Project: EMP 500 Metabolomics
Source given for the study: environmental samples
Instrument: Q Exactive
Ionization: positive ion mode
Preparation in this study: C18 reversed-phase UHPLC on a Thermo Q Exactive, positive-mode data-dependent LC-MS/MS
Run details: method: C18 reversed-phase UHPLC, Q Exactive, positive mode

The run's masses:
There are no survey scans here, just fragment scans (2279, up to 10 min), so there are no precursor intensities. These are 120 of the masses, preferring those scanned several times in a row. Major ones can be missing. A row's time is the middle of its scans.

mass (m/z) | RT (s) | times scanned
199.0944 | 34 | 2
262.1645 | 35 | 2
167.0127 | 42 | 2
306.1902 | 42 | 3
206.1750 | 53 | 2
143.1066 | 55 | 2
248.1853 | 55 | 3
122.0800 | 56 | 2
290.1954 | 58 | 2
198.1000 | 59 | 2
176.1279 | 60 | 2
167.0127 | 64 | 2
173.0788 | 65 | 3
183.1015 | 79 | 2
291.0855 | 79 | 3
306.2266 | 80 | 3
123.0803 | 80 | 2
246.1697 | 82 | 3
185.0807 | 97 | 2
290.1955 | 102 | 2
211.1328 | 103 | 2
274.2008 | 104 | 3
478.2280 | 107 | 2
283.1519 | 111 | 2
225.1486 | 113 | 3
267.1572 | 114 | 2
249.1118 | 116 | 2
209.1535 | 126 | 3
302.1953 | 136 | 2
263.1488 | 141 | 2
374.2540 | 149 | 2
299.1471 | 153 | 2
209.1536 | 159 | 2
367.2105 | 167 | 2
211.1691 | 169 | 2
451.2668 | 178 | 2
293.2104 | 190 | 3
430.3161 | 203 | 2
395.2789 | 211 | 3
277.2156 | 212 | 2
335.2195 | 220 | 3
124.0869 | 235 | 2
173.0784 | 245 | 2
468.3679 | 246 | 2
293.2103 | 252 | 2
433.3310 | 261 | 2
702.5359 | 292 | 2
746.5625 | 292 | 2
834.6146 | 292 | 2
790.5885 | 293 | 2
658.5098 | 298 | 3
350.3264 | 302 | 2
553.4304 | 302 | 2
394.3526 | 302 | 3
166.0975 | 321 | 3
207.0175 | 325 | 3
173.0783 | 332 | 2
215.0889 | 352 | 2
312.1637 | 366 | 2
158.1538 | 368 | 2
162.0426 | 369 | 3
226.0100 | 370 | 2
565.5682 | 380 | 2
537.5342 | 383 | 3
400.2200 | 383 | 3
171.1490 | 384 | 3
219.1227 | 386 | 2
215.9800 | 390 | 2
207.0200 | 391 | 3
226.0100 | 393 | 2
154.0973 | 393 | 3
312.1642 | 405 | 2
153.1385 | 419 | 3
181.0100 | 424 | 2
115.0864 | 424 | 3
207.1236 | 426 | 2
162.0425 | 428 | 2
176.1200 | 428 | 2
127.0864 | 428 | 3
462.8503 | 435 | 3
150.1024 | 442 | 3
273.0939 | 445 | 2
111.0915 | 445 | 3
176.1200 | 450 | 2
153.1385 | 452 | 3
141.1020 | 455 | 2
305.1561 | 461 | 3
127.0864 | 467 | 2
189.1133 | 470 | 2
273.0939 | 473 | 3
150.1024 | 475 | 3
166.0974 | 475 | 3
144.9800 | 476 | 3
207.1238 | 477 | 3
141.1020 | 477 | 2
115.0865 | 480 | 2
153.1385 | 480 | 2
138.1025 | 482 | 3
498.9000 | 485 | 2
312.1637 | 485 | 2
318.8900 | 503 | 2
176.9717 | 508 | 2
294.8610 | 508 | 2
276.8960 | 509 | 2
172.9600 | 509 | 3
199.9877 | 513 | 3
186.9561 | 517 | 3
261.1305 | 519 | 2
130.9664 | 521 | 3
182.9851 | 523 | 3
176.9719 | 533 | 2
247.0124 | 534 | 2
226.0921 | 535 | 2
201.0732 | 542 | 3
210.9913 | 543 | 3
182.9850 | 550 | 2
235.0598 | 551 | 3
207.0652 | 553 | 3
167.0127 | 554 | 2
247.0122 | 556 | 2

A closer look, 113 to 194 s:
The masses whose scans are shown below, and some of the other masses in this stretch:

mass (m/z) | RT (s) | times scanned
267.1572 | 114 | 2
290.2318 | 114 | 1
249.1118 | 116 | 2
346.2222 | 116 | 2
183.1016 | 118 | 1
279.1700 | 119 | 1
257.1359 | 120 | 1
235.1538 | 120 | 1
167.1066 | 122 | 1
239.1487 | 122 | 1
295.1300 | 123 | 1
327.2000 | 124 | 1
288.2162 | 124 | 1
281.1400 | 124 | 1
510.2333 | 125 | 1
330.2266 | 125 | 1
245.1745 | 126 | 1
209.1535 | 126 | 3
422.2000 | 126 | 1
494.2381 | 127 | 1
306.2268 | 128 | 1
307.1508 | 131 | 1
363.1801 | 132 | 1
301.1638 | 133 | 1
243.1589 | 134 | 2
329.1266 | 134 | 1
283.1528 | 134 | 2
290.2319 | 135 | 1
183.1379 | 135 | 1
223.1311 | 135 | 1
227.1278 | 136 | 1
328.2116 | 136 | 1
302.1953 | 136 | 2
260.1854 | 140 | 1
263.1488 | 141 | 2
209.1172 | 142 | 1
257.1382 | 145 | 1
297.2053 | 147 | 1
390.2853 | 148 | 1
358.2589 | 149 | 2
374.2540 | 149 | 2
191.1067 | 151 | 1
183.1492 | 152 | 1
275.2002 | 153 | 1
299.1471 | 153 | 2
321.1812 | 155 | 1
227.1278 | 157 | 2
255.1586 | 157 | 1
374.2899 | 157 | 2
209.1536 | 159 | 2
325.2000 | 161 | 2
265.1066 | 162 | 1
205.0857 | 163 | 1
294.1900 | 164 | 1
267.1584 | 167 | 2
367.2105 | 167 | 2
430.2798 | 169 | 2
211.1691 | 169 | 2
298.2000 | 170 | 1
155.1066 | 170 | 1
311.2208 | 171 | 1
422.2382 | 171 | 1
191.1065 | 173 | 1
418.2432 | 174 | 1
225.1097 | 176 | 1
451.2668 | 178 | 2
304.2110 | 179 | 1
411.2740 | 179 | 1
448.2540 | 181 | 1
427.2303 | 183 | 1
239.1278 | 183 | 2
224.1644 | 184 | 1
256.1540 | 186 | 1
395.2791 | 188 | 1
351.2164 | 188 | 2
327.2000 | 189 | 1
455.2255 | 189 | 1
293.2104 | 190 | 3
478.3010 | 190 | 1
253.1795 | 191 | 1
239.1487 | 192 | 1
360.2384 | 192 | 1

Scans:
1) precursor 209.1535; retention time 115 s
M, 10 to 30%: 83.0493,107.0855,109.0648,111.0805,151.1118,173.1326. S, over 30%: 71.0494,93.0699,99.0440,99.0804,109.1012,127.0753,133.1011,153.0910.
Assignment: The ion is C13H21O2+. Confidence 1.00.
Peak assignments: 71.0494: C4H7O+ (loss of C9H14O); 83.0493: C5H7O+ (loss of C8H14O); 93.0699: C7H9+ (loss of C6H12O2); 99.0440: C5H7O2+ (loss of C8H14); 99.0804: C6H11O+ (loss of C7H10O); 107.0855: C8H11+ (loss of C5H10O2); 109.0648: C7H9O+ (loss of C6H12O); 109.1012: C8H13+ (loss of C5H8O2); 111.0805: C7H11O+ (loss of C6H10O); 127.0753: C7H11O2+ (loss of C6H10); 133.1011: C10H13+ (loss of C3H8O2); 151.1118: C10H15O+ (loss of C3H6O); 153.0910: C9H13O2+ (loss of C4H8); 173.1326: C13H17+ (loss of 2 H2O)

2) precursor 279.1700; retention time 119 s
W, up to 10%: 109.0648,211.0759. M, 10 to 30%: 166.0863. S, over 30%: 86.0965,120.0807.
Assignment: Tentatively H-Leu-Phe-OH, CC(C)CC(N)C(=O)NC(Cc1ccccc1)C(=O)O or a related isomer (C15H22N2O3, [M+H]+). Confidence 0.51. Likely class: Carboxylic acids and derivatives.
Peak assignments: 86.0965: C5H12N+ (loss of C10H11NO3); 120.0807: C8H10N+ (loss of C7H13NO3); 166.0863: C9H12NO2+ (loss of C6H11NO)

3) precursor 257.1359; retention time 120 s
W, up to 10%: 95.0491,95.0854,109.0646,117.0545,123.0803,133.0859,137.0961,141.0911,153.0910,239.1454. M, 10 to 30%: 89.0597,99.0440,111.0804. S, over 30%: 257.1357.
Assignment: C11H22NaO5+; most likely C11H22O5 as [M+Na]+. No structure assigned. This ion alone may not settle the call. Confidence 0.87.
Peak assignments: 89.0597: C4H9O2+ (loss of C7H13NaO3); 95.0491: C6H7O+; 95.0854: C7H11+; 99.0440: C5H7O2+; 109.0646: C7H9O+; 111.0804: C7H11O+; 117.0545: C5H9O3+ (loss of C6H13NaO2); 123.0803: C8H11O+; 133.0859: C6H13O3+ (loss of C5H9NaO2); 137.0961: C9H13O+; 141.0911: C8H13O2+; 153.0910: C9H13O2+; 257.1357: C11H22NaO5+ (precursor)

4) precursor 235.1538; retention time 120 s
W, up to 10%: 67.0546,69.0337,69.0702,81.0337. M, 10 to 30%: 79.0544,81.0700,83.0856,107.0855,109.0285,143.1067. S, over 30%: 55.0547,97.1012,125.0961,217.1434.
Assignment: Appears at about the same time as scan 3, and together they fit one molecule, C11H22O5, as [M+Na]+ there and [M+H]+ here. Tentatively the lipid MG 8:0;O (C11H22O5, [M+H]+). Confidence 0.76.
Peak assignments: 55.0547: C4H7+ (loss of C7H16O5); 67.0546: C5H7+; 69.0337: C4H5O+; 69.0702: C5H9+ (loss of C6H14O5); 79.0544: C6H7+; 81.0337: C5H5O+; 81.0700: C6H9+; 83.0856: C6H11+ (loss of C5H12O5); 97.1012: C7H13+ (loss of C4H10O5); 107.0855: C8H11+; 109.0285: C6H5O2+; 125.0961: C8H13O+; 143.1067: C8H15O2+ (loss of C3H8O3); 217.1434: C11H21O4+ (loss of H2O)

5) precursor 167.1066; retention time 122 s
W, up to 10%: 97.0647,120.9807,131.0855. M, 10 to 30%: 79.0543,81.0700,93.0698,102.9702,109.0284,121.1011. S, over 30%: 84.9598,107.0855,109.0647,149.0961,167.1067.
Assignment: The ion is C10H15O2+. Confidence 1.00.
Peak assignments: 79.0543: C6H7+ (loss of C4H8O2); 81.0700: C6H9+ (loss of C4H6O2); 93.0698: C7H9+ (loss of C3H6O2); 97.0647: C6H9O+ (loss of C4H6O); 107.0855: C8H11+ (loss of C2H4O2); 109.0284: C6H5O2+ (loss of C4H10); 109.0647: C7H9O+ (loss of C3H6O); 121.1011: C9H13+ (loss of CH2O2); 131.0855: C10H11+ (loss of 2 H2O); 149.0961: C10H13O+ (loss of H2O); 167.1067: C10H15O2+ (precursor)

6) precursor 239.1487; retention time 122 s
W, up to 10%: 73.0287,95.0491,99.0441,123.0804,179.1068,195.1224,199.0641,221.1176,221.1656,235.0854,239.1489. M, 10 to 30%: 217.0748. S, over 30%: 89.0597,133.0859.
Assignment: Tentatively pentaethylene glycol, OCCOCCOCCOCCOCCO or a related isomer (C10H22O6, [M+H]+). Confidence 0.58.
Ranked candidates for C10H22O6 [M+H]+: 43% pentaethylene glycol, OCCOCCOCCOCCOCCO; 57% none of these
Peak assignments: 73.0287: C3H5O2+; 89.0597: C4H9O2+ (loss of C6H14O4); 95.0491: C6H7O+; 99.0441: C5H7O2+; 123.0804: C8H11O+; 133.0859: C6H13O3+ (loss of C4H10O3); 195.1224: C8H19O5+ (loss of C2H4O); 239.1489: C10H23O6+ (precursor)

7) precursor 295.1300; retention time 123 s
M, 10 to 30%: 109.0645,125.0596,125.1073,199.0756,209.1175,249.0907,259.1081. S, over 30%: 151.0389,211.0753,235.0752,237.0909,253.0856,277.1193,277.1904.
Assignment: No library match. No confident formula. Losses from the precursor: H2O to 277.1193, 2 H2O to 259.1081. By mass alone: 125.1073 C7H13N2+.

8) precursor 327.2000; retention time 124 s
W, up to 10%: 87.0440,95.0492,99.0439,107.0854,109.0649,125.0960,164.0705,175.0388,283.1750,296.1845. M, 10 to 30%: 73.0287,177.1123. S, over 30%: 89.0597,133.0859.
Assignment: [M+H]+ of C14H30O8; best candidate, uncertain: heptaethylene glycol, OCCOCCOCCOCCOCCOCCOCCO. Confidence 0.70. Likely class: Organooxygen compounds.
Ranked candidates for C14H30O8 [M+H]+: 70% heptaethylene glycol, OCCOCCOCCOCCOCCOCCOCCO; 30% none of these
Peak assignments: 73.0287: C3H5O2+; 87.0440: C4H7O2+; 89.0597: C4H9O2+; 95.0492: C6H7O+; 99.0439: C5H7O2+; 107.0854: C8H11+; 109.0649: C7H9O+; 125.0960: C8H13O+; 133.0859: C6H13O3+ (loss of C8H18O5); 177.1123: C8H17O4+ (loss of C6H14O4); 283.1750: C12H27O7+ (loss of C2H4O)

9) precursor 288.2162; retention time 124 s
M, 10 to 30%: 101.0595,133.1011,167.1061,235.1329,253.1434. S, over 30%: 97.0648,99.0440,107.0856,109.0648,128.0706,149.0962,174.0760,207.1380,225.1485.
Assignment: Tentative composition C15H30NO4+. Confidence 0.81.
Peak assignments: 97.0648: C6H9O+ (loss of C9H21NO3); 99.0440: C5H7O2+ (loss of C10H23NO2); 101.0595: C5H9O2+ (loss of C10H21NO2); 107.0856: C8H11+; 109.0648: C7H9O+; 133.1011: C10H13+; 149.0962: C10H13O+; 174.0760: C7H12NO4+ (loss of C8H18); 207.1380: C13H19O2+; 225.1485: C13H21O3+

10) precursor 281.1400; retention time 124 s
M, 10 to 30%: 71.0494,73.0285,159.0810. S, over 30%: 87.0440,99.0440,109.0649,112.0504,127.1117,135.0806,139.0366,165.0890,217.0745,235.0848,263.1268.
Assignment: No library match. No confident formula. By mass alone: 135.0806 C9H11O+, 109.0649 C7H9O+, 87.0440 C4H7O2+, 73.0285 C3H5O2+, 71.0494 C4H7O+.

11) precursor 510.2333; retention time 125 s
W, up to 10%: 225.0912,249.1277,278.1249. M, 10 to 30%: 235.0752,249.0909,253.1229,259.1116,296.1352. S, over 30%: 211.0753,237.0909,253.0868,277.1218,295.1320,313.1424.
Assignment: C25H36NO10+; most likely C25H32O10 as [M+NH4]+. No structure assigned. Confidence 1.00.
Peak assignments: 211.0753: C14H11O2+; 225.0912: C15H13O2+; 235.0752: C16H11O2+; 237.0909: C16H13O2+; 249.0909: C17H13O2+; 249.1277: C18H17O+; 253.0868: C16H13O3+; 253.1229: C17H17O2+; 259.1116: C19H15O+; 277.1218: C19H17O2+; 313.1424: C19H21O4+ (loss of C6H15NO6)

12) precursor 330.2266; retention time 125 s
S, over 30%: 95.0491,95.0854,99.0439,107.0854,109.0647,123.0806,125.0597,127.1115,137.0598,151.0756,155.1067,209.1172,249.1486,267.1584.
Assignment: Tentative composition C17H32NO5+. Confidence 0.79.
Peak assignments: 95.0491: C6H7O+; 95.0854: C7H11+; 99.0439: C5H7O2+; 107.0854: C8H11+; 109.0647: C7H9O+; 123.0806: C8H11O+; 125.0597: C7H9O2+; 127.1115: C8H15O+; 137.0598: C8H9O2+; 151.0756: C9H11O2+; 155.1067: C9H15O2+ (loss of C8H17NO3); 249.1486: C15H21O3+; 267.1584: C15H23O4+

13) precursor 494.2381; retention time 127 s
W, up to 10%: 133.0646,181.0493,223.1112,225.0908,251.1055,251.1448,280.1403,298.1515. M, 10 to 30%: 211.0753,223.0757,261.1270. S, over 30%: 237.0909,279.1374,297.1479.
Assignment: The ion is C25H36NO9+. Confidence 1.00.
Peak assignments: 133.0646: C9H9O+; 211.0753: C14H11O2+; 223.0757: C15H11O2+; 223.1112: C16H15O+; 237.0909: C16H13O2+; 251.1055: C17H15O2+; 261.1270: C19H17O+; 297.1479: C19H21O3+ (loss of C6H15NO6)

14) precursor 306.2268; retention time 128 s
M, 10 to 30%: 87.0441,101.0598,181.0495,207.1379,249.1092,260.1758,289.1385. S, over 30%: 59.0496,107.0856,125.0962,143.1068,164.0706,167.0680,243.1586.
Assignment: The ion is C15H32NO5+. This scan alone may not settle the call. Confidence 0.92.
Peak assignments: 59.0496: C3H7O+; 87.0441: C4H7O2+; 101.0598: C5H9O2+; 107.0856: C8H11+; 125.0962: C8H13O+; 143.1068: C8H15O2+ (loss of C7H17NO3); 207.1379: C13H19O2+; 243.1586: C13H23O4+

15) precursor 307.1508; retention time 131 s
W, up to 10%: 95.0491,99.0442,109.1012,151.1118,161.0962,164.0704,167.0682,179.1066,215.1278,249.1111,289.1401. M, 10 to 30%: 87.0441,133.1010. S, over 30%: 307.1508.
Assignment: C15H24NaO5+; most likely C15H24O5 as [M+Na]+. No structure assigned. Confidence 0.79.
Peak assignments: 87.0441: C4H7O2+; 95.0491: C6H7O+; 99.0442: C5H7O2+; 109.1012: C8H13+ (loss of C7H11NaO5); 133.1010: C10H13+ (loss of C5H11NaO5); 151.1118: C10H15O+ (loss of C5H9NaO4); 161.0962: C11H13O+; 167.0682: C7H12NaO3+ (loss of C8H12O2); 179.1066: C11H15O2+ (loss of C4H9NaO3); 215.1278: C11H19O4+ (loss of C4H5NaO); 289.1401: C15H22NaO4+ (loss of H2O); 307.1508: C15H24NaO5+ (precursor)

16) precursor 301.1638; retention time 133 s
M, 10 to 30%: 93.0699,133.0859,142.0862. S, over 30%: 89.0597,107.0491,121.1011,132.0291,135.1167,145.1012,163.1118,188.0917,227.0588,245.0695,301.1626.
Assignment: Tentative composition C15H25O6+. This scan alone may not settle the call. Confidence 0.87.
Peak assignments: 89.0597: C4H9O2+; 93.0699: C7H9+; 107.0491: C7H7O+ (loss of C8H18O5); 121.1011: C9H13+ (loss of C6H12O6); 133.0859: C6H13O3+ (loss of C9H12O3); 135.1167: C10H15+ (loss of C5H10O6); 145.1012: C11H13+; 163.1118: C11H15O+ (loss of C4H10O5); 301.1626: C15H25O6+ (precursor)

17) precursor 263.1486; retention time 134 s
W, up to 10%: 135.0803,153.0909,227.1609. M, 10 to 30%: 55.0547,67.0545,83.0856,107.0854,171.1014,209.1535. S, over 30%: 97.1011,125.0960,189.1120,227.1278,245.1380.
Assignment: Tentative: MG 9:1;O2 (C12H22O6, [M+H]+). Belongs to monoacylglycerol.
Peak assignments: 55.0547: C4H7+; 67.0545: C5H7+ (loss of C7H16O6); 83.0856: C6H11+ (loss of C6H12O6); 97.1011: C7H13+ (loss of C5H10O6); 107.0854: C8H11+; 125.0960: C8H13O+ (loss of C4H10O5); 135.0803: C9H11O+; 153.0909: C9H13O2+; 171.1014: C9H15O3+ (loss of C3H8O3); 189.1120: C9H17O4+ (loss of C3H6O2); 227.1278: C12H19O4+ (loss of 2 H2O); 245.1380: C12H21O5+ (loss of H2O)

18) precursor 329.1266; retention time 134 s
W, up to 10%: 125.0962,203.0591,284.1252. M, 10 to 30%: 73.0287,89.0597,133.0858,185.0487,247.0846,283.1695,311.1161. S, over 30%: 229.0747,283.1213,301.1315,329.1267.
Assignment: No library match. Formula candidates: C15H22ClN2O4+, score 0.12. Losses from the precursor: H2O to 311.1161, CO to 301.1315, CH2O2 to 283.1213. By mass alone: 125.0962 C8H13O+, 89.0597 C4H9O2+, 73.0287 C3H5O2+.

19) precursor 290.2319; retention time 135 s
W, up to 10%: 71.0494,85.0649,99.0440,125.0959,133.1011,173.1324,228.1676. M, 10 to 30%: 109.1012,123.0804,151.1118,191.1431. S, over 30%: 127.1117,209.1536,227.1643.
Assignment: C15H32NO4+; most likely C15H28O4 as [M+NH4]+. No structure assigned. Confidence 0.85.
Peak assignments: 71.0494: C4H7O+; 85.0649: C5H9O+; 99.0440: C5H7O2+; 109.1012: C8H13+; 123.0804: C8H11O+; 125.0959: C8H13O+; 127.1117: C8H15O+ (loss of C7H17NO3); 133.1011: C10H13+; 151.1118: C10H15O+; 173.1324: C13H17+; 191.1431: C13H19O+; 209.1536: C13H21O2+; 227.1643: C13H23O3+

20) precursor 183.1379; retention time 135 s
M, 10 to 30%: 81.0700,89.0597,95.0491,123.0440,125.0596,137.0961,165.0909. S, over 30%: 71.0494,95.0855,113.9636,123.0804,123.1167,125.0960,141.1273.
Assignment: C11H19O2+; most likely C11H18O2 as [M+H]+. No structure assigned. Confidence 0.85.
Peak assignments: 71.0494: C4H7O+ (loss of C7H12O); 81.0700: C6H9+ (loss of C5H10O2); 95.0491: C6H7O+ (loss of C5H12O); 95.0855: C7H11+ (loss of C4H8O2); 123.0804: C8H11O+ (loss of C3H8O); 123.1167: C9H15+ (loss of C2H4O2); 125.0596: C7H9O2+ (loss of C4H10); 125.0960: C8H13O+ (loss of C3H6O); 137.0961: C9H13O+ (loss of C2H6O); 141.1273: C9H17O+ (loss of C2H2O)

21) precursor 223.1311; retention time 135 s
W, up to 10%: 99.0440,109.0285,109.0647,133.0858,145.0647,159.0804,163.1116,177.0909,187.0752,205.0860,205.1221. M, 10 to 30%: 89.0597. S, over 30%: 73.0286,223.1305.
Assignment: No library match. No confident formula. By mass alone: 109.0285 C6H5O2+, 89.0597 C4H9O2+, 73.0286 C3H5O2+.

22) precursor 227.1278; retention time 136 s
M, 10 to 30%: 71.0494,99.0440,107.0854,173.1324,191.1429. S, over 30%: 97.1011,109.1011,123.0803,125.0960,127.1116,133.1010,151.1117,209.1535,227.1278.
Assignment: Comes out with scan 17, and the two masses fit one molecule, C12H22O6, as [M+H]+ there and [M+H-2H2O]+ here. The ion is then C12H19O4+.
Peak assignments: 71.0494: C4H7O+ (loss of C8H12O3); 97.1011: C7H13+ (loss of C5H6O4); 99.0440: C5H7O2+ (loss of C7H12O2); 107.0854: C8H11+ (loss of C4H8O4); 109.1011: C8H13+ (loss of C4H6O4); 123.0803: C8H11O+ (loss of C4H8O3); 125.0960: C8H13O+ (loss of C4H6O3); 127.1116: C8H15O+ (loss of C4H4O3); 133.1010: C10H13+ (loss of C2H6O4); 151.1117: C10H15O+ (loss of C2H4O3); 227.1278: C12H19O4+ (precursor)

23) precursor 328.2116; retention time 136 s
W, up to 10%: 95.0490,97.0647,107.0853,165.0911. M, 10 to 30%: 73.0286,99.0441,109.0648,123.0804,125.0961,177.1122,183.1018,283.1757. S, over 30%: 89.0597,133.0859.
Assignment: Tentative composition C17H30NO5+. Confidence 0.89.
Peak assignments: 73.0286: C3H5O2+; 95.0490: C6H7O+; 97.0647: C6H9O+; 99.0441: C5H7O2+; 107.0853: C8H11+; 109.0648: C7H9O+; 123.0804: C8H11O+; 125.0961: C8H13O+; 165.0911: C10H13O2+ (loss of C7H17NO3); 183.1018: C10H15O3+ (loss of C7H15NO2)

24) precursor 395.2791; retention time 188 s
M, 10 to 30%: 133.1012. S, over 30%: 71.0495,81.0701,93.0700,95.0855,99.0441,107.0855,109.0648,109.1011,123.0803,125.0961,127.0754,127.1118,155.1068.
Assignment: C23H39O5+; most likely C23H38O5 as [M+H]+. No structure assigned. Confidence 0.88.
Peak assignments: 71.0495: C4H7O+; 81.0701: C6H9+; 93.0700: C7H9+; 95.0855: C7H11+; 99.0441: C5H7O2+; 107.0855: C8H11+; 109.0648: C7H9O+; 109.1011: C8H13+; 123.0803: C8H11O+; 125.0961: C8H13O+; 127.0754: C7H11O2+; 127.1118: C8H15O+; 133.1012: C10H13+; 155.1068: C9H15O2+

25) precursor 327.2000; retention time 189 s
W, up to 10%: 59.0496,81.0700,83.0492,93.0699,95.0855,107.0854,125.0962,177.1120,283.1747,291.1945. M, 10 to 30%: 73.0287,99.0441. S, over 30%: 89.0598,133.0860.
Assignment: [M+H]+ of C14H30O8; best candidate, uncertain: heptaethylene glycol, OCCOCCOCCOCCOCCOCCOCCO. Confidence 0.58.
Ranked candidates for C14H30O8 [M+H]+: 58% heptaethylene glycol, OCCOCCOCCOCCOCCOCCOCCO; 42% none of these
Peak assignments: 59.0496: C3H7O+; 73.0287: C3H5O2+; 81.0700: C6H9+; 83.0492: C5H7O+; 89.0598: C4H9O2+; 93.0699: C7H9+; 95.0855: C7H11+; 99.0441: C5H7O2+; 107.0854: C8H11+; 125.0962: C8H13O+; 133.0860: C6H13O3+ (loss of C8H18O5); 177.1120: C8H17O4+ (loss of C6H14O4); 283.1747: C12H27O7+ (loss of C2H4O)

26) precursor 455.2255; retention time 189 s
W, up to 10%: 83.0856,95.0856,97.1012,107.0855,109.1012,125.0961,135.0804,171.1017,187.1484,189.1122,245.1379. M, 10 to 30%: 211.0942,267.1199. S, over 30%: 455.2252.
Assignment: Tentative composition C21H36NaO9+.
Peak assignments: 83.0856: C6H11+; 95.0856: C7H11+; 97.1012: C7H13+; 107.0855: C8H11+; 109.1012: C8H13+; 125.0961: C8H13O+; 135.0804: C9H11O+; 171.1017: C9H15O3+; 187.1484: C14H19+; 189.1122: C9H17O4+; 211.0942: C9H16NaO4+; 245.1379: C12H21O5+; 267.1199: C12H20NaO5+ (loss of C9H16O4); 455.2252: C21H36NaO9+ (precursor)

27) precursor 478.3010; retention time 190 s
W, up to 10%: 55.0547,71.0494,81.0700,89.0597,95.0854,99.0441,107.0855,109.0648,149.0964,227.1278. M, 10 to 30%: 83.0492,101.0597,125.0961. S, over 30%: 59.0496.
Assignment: C23H44NO9+; most likely C23H40O9 as [M+NH4]+. No structure assigned. Confidence 0.87.
Peak assignments: 55.0547: C4H7+; 59.0496: C3H7O+; 71.0494: C4H7O+; 81.0700: C6H9+; 83.0492: C5H7O+; 89.0597: C4H9O2+; 95.0854: C7H11+; 99.0441: C5H7O2+; 101.0597: C5H9O2+; 107.0855: C8H11+; 109.0648: C7H9O+; 125.0961: C8H13O+; 149.0964: C10H13O+; 227.1278: C12H19O4+

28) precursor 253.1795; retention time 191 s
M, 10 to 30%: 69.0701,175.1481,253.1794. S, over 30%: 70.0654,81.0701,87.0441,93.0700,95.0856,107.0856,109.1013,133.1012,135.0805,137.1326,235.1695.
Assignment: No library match. No confident formula. Losses from the precursor: H2O to 235.1695. By mass alone: 137.1326 C10H17+, 133.1012 C10H13+, 109.1013 C8H13+, 107.0856 C8H11+, 95.0856 C7H11+, 93.0700 C7H9+, 87.0441 C4H7O2+, 81.0701 C6H9+, 69.0701 C5H9+.

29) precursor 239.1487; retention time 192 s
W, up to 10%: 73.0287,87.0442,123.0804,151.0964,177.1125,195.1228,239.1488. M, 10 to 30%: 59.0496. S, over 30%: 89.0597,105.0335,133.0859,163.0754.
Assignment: Likely pentaethylene glycol, OCCOCCOCCOCCOCCO or a close isomer (C10H22O6, [M+H]+). Confidence 0.73.
Ranked candidates for C10H22O6 [M+H]+: 33% pentaethylene glycol, OCCOCCOCCOCCOCCO; 67% none of these
Peak assignments: 59.0496: C3H7O+ (loss of C7H16O5); 73.0287: C3H5O2+; 89.0597: C4H9O2+ (loss of C6H14O4); 105.0335: C7H5O+; 133.0859: C6H13O3+ (loss of C4H10O3); 177.1125: C8H17O4+ (loss of C2H6O2); 195.1228: C8H19O5+ (loss of C2H4O); 239.1488: C10H23O6+ (precursor)

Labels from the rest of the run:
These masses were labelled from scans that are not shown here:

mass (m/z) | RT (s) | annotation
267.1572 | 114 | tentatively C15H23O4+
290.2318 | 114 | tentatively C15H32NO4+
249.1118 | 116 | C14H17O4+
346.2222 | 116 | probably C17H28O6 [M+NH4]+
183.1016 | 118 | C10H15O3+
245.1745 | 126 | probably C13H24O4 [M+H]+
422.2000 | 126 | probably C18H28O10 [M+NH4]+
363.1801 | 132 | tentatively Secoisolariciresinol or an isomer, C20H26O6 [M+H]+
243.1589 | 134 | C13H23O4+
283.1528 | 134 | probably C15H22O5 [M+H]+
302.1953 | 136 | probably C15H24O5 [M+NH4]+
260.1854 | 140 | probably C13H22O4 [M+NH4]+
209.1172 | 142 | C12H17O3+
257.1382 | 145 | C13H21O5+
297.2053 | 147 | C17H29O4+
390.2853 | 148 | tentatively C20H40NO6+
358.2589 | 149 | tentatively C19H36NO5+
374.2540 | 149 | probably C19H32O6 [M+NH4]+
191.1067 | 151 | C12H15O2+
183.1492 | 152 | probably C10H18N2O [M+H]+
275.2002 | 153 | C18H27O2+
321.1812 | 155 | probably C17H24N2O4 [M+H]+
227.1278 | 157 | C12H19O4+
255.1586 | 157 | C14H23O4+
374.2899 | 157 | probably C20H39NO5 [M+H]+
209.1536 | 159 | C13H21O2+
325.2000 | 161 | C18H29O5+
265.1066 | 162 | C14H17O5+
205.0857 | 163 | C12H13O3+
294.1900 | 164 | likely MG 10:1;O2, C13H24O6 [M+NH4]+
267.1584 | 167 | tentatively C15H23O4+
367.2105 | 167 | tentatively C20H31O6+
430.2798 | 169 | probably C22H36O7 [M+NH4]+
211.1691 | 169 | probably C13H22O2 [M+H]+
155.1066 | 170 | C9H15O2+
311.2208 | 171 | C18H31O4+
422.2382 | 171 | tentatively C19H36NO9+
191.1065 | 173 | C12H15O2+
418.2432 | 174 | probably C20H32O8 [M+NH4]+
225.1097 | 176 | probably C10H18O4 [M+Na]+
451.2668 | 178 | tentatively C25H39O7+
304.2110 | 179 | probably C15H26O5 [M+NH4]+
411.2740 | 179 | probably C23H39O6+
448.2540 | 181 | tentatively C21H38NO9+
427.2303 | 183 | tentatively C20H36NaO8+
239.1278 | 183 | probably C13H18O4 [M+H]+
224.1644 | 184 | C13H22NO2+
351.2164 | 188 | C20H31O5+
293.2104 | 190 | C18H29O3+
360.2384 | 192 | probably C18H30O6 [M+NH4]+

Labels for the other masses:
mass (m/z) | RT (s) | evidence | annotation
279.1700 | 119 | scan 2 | tentatively H-Leu-Phe-OH or an isomer, C15H22N2O3 [M+H]+
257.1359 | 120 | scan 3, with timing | probably [M+Na]+ of the molecule that gives 235.1538 (tentatively MG 8:0;O)
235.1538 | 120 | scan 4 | tentatively MG 8:0;O, C11H22O5 [M+H]+
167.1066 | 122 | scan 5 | C10H15O2+
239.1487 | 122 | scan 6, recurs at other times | tentatively pentaethylene glycol or an isomer, C10H22O6 [M+H]+, usually a lab contaminant (perhaps background, or a peak's tail)
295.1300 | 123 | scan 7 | no label
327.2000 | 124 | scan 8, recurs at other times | tentatively heptaethylene glycol, C14H30O8 [M+H]+, usually a lab contaminant (perhaps background, or a peak's tail)
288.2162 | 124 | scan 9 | tentatively C15H30NO4+
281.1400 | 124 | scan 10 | no label
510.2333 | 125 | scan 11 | probably C25H32O10 [M+NH4]+
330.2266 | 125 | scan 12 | tentatively C17H32NO5+
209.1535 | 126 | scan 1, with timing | probably [M+H-2H2O]+ of the molecule that gives 245.1745 (C13H24O4)
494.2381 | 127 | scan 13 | C25H36NO9+
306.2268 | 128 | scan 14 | probably C15H32NO5+
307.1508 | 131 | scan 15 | probably C15H24O5 [M+Na]+
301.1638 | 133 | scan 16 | tentatively C15H25O6+
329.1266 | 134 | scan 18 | no label
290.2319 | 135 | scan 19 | probably C15H28O4 [M+NH4]+
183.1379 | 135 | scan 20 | probably C11H18O2 [M+H]+
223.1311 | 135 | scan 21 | no label
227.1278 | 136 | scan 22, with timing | probably [M+H-2H2O]+ of the molecule that gives 263.1488 (tentatively MG 9:1;O2 or an isomer)
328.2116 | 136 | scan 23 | tentatively C17H30NO5+
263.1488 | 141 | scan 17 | tentatively MG 9:1;O2 or an isomer, C12H22O6 [M+H]+
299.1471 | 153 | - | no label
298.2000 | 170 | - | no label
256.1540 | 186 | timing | probably [M+NH4]+ of the molecule that gives 239.1278 (C13H18O4)
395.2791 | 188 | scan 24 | probably C23H38O5 [M+H]+
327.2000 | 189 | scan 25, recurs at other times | tentatively heptaethylene glycol, C14H30O8 [M+H]+, usually a lab contaminant (perhaps background, or a peak's tail)
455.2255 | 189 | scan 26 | tentatively C21H36NaO9+
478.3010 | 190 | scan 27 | probably C23H40O9 [M+NH4]+
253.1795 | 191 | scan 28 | no label
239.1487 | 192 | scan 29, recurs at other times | likely pentaethylene glycol or an isomer, C10H22O6 [M+H]+, usually a lab contaminant (perhaps background, or a peak's tail)

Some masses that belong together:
- At 120 s, 2 masses probably come from one molecule, tentatively MG 8:0;O (C11H22O5): 235.1538 [M+H]+ and 257.1359 [M+Na]+.
- At 126 s, 2 masses probably come from one molecule, C13H24O4: 245.1745 [M+H]+ and 209.1535 [M+H-2H2O]+.
- At 141 s, 2 masses probably come from one molecule, tentatively MG 9:1;O2 or an isomer (C12H22O6): 263.1488 [M+H]+ and 227.1278 [M+H-2H2O]+.
- At 183 s, 2 masses probably come from one molecule, C13H18O4: 239.1278 [M+H]+ and 256.1540 [M+NH4]+.